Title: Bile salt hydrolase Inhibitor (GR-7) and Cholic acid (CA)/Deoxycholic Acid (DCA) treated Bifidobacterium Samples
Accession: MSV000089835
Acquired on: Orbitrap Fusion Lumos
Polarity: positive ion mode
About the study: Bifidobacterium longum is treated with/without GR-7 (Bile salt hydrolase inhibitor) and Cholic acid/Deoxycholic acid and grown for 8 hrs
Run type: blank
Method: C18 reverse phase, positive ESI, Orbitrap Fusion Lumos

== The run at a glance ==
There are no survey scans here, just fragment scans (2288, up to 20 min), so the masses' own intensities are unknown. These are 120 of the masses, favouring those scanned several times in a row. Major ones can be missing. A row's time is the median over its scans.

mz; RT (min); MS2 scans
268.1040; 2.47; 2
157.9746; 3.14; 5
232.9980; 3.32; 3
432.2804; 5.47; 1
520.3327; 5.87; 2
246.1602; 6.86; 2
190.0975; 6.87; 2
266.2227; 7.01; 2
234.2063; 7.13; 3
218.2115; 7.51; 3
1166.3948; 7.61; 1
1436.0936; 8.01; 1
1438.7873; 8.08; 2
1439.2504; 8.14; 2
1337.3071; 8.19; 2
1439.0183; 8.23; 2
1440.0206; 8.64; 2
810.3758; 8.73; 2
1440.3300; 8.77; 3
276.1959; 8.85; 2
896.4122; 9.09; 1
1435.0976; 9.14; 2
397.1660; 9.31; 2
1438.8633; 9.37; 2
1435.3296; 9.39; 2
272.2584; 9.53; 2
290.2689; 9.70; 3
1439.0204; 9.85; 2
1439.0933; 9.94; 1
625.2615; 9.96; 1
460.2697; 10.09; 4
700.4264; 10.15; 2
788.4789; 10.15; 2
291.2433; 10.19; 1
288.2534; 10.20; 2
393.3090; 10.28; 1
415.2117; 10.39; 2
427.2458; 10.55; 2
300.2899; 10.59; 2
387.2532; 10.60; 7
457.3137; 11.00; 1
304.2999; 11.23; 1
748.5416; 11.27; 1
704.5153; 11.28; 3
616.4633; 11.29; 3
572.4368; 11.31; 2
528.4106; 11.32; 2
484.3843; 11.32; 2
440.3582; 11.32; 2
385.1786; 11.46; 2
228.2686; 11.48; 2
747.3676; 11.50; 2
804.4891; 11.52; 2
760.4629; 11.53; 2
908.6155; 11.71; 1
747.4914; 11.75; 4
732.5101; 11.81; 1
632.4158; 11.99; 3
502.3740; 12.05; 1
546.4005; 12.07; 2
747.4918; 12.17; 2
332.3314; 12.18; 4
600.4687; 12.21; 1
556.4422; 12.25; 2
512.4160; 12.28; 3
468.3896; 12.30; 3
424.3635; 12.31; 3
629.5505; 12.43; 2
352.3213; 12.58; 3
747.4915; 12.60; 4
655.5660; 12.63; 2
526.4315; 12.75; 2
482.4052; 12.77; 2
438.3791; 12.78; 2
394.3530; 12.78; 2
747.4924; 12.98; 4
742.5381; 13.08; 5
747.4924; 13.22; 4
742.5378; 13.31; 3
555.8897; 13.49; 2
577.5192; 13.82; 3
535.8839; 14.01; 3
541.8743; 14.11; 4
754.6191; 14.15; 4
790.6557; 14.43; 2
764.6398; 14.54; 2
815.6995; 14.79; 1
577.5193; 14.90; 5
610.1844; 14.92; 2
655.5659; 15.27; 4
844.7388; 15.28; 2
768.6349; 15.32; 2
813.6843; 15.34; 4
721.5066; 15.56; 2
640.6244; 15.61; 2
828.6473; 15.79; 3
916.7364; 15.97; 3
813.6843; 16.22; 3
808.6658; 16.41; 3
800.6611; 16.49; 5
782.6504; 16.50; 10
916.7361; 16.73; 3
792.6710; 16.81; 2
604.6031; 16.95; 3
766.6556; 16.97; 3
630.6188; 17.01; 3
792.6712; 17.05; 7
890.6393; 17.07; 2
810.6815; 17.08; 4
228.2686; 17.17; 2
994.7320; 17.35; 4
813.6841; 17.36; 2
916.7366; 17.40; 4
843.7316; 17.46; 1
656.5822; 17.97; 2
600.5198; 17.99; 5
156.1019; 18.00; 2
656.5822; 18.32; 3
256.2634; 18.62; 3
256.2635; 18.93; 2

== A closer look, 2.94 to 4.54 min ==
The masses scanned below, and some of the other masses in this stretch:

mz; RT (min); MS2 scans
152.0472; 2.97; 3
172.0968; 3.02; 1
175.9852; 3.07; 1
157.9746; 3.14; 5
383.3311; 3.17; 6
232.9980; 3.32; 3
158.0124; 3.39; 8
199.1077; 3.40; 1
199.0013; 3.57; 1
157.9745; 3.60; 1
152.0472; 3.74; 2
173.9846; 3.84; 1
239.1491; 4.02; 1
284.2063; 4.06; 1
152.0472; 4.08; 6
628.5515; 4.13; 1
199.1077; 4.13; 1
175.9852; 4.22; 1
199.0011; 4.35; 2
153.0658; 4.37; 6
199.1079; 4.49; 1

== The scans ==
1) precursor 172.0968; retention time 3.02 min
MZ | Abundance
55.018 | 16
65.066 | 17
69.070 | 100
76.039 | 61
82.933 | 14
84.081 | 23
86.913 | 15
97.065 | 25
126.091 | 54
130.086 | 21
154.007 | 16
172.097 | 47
Composition C8H14NO3+; not identified further. Likely class: Carboxylic acids and derivatives.

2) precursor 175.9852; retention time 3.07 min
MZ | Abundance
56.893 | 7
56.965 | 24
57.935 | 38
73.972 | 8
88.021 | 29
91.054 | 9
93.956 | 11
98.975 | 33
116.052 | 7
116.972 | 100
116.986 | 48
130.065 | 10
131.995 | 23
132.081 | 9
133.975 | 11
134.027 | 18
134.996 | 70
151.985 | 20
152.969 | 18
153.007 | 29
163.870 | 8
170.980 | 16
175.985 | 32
Reads as inorganic or metal-containing ion.

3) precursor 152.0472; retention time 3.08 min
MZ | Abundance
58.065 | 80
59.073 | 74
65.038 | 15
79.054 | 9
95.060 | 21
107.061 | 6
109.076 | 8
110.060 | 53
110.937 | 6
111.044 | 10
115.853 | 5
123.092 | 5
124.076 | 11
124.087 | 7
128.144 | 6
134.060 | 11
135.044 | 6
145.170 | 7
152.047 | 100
Low-mass fragments fit 111.044 C6H7O2+, 79.054 C6H7+, 58.065 C3H8N+.

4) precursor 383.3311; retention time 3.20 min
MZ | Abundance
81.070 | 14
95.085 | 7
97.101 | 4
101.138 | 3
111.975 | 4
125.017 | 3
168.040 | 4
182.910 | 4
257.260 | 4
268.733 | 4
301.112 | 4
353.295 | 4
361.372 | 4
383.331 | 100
Best ion formula, uncertain: C27H43O+.

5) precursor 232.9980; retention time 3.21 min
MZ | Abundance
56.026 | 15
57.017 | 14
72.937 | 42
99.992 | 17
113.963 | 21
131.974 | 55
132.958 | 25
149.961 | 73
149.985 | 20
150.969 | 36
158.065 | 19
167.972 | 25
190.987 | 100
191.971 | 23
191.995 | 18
Reads as inorganic or metal-containing ion.

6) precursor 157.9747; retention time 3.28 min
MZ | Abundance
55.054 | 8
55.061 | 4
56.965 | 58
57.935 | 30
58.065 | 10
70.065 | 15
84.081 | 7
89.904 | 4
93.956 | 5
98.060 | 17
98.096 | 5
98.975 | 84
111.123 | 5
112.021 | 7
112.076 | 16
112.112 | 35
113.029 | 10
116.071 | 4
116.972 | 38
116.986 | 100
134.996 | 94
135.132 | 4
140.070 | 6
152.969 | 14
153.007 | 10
No confident match or formula.

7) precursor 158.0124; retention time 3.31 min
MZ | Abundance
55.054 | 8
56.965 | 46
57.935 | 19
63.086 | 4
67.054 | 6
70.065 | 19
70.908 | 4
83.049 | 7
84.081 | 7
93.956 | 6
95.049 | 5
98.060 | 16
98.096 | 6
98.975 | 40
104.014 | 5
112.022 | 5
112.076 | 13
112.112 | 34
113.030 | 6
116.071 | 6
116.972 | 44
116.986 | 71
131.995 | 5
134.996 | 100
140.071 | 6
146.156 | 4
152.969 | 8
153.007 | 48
Reads as calcium adduct ion (CaC4H8NO3+).

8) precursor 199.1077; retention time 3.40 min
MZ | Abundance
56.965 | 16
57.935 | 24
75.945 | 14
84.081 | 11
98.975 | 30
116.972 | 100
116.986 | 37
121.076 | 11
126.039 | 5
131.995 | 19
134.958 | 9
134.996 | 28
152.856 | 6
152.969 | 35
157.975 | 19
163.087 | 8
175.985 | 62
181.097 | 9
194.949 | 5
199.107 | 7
Best ion formula, uncertain: C9H15N2O3+. Possibly formed in the source. Much of the strong signal is not assigned to this ion.

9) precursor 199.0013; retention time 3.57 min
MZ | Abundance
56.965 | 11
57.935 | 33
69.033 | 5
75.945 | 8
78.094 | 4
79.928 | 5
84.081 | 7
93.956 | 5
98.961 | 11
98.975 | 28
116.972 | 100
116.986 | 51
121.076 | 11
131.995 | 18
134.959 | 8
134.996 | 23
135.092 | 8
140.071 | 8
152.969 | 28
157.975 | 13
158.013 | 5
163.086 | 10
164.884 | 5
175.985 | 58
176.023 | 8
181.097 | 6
Reads as inorganic or metal-containing ion.

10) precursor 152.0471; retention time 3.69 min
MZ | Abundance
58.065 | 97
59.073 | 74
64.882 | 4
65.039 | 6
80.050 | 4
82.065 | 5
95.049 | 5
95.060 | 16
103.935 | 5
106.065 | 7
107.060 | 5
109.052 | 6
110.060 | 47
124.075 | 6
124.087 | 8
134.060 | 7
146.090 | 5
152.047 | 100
Low-mass fragments fit 95.049 C6H7O+, 58.065 C3H8N+.

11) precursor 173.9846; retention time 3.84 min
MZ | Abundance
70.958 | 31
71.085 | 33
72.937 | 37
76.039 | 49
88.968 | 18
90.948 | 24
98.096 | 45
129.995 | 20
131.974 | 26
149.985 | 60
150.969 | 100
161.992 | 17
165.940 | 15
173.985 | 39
Reads as inorganic or metal-containing ion.

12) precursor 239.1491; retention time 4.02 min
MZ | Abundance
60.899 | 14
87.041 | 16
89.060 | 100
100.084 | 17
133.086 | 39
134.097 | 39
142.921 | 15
[M+H]+ of C10H22O6; best candidate, uncertain: pentaethylene glycol, OCCOCCOCCOCCOCCO.
Possible structures for C10H22O6 [M+H]+ (probability): pentaethylene glycol, OCCOCCOCCOCCOCCO, p=57%; other, p=43%

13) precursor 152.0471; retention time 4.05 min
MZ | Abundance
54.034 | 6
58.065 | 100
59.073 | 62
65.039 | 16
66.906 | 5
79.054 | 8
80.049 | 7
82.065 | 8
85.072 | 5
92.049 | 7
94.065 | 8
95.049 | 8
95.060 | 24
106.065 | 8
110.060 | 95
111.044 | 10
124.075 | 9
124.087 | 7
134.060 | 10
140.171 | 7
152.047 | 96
Low-mass fragments fit 111.044 C6H7O2+, 95.049 C6H7O+, 80.049 C5H6N+, 79.054 C6H7+, 58.065 C3H8N+.

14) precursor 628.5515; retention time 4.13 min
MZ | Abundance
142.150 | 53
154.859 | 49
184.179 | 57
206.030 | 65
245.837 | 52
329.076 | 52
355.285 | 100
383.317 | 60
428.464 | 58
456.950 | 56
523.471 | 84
Best ion formula, uncertain: C37H74NO6+.

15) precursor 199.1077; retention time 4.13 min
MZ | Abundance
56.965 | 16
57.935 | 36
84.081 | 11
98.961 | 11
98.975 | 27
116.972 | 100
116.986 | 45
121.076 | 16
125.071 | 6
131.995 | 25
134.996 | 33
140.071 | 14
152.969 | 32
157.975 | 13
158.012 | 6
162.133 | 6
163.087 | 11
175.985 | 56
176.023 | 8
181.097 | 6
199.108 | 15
Neutral losses: 2 H2O to 163.087. Best ion formula, uncertain: C9H15N2O3+. The call may need more than this one scan. Much of the strong signal is not assigned to this ion.

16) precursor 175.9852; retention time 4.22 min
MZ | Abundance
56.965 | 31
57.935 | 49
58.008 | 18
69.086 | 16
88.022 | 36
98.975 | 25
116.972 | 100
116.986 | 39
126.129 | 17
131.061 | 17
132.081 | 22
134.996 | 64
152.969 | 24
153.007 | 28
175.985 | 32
Reads as inorganic or metal-containing ion.

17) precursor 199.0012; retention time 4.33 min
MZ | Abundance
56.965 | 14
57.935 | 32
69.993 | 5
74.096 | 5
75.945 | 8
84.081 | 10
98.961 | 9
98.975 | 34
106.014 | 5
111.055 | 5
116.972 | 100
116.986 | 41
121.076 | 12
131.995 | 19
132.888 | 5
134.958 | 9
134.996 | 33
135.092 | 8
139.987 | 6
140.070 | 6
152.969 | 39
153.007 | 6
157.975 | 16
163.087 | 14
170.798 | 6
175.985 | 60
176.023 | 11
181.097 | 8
Reads as inorganic or metal-containing ion.

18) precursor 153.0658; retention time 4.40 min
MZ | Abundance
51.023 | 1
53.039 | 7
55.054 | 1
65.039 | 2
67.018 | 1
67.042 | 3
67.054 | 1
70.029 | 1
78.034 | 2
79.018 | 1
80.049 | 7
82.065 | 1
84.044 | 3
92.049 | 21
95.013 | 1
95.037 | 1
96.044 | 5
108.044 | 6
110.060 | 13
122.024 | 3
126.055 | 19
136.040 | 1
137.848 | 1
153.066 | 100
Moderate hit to N1-Methyl-2-pyridone-5-carboxamide, Cn1cc(C(=N)O)ccc1=O; C7H8N2O2 as [M+H]+. The formula is firmer than the structure. Belongs to Organoheterocyclic compounds / Pyridines and derivatives.

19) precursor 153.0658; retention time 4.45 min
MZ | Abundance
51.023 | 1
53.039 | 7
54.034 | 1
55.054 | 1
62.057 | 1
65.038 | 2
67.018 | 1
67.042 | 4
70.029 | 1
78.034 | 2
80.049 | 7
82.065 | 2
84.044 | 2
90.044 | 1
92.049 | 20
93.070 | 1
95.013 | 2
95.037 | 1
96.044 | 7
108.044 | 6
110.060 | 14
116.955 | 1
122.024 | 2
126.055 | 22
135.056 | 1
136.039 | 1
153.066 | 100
N1-Methyl-2-pyridone-5-carboxamide, Cn1cc(C(N)=O)ccc1=O or a close isomer (C7H8N2O2, [M+H]+).
Possible structures for C7H8N2O2 [M+H]+ (probability): N1-Methyl-2-pyridone-5-carboxamide, Cn1cc(C(N)=O)ccc1=O, p=48%; other, p=52%

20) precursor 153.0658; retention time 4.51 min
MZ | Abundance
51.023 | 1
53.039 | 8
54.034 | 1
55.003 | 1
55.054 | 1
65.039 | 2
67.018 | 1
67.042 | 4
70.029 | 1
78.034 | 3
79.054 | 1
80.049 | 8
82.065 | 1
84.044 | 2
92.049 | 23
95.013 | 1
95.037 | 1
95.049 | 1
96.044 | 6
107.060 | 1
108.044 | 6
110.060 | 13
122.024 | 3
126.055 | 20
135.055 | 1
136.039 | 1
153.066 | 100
Level 3: C7H8N2O2 | [M+H]+ | N1-Methyl-2-pyridone-5-carboxamide or isomer | Cn1cc(C(=N)O)ccc1=O

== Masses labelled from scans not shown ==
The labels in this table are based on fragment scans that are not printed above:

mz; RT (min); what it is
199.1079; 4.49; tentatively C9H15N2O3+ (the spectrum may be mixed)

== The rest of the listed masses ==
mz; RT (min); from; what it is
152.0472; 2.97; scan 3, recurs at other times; unknown (perhaps background, or a peak's tail)
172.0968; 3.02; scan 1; C8H14NO3+
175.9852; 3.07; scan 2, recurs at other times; probably an inorganic or metal-containing ion (perhaps background, or a peak's tail)
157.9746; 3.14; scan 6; unknown
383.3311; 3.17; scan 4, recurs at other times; tentatively C27H43O+ (perhaps background, or a peak's tail)
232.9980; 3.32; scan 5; probably an inorganic or metal-containing ion
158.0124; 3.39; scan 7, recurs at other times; probably a calcium adduct ion (perhaps background, or a peak's tail)
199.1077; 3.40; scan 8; tentatively C9H15N2O3+ (the spectrum may be mixed)
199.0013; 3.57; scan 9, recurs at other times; probably an inorganic or metal-containing ion (perhaps background, or a peak's tail)
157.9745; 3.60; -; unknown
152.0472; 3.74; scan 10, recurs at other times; unknown (perhaps background, or a peak's tail)
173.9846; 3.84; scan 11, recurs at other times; probably an inorganic or metal-containing ion (perhaps background, or a peak's tail)
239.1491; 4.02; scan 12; tentatively pentaethylene glycol, C10H22O6 [M+H]+, usually a lab contaminant
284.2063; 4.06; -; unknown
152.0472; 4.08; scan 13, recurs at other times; unknown (perhaps background, or a peak's tail)
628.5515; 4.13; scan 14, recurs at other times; tentatively C37H74NO6+ (perhaps background, or a peak's tail)
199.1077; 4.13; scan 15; tentatively C9H15N2O3+ (the spectrum may be mixed)
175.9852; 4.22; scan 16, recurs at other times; probably an inorganic or metal-containing ion (perhaps background, or a peak's tail)
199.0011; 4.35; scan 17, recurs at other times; probably an inorganic or metal-containing ion (perhaps background, or a peak's tail)
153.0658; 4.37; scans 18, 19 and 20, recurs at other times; N1-Methyl-2-pyridone-5-carboxamide or an isomer, C7H8N2O2 [M+H]+ (perhaps background, or a peak's tail)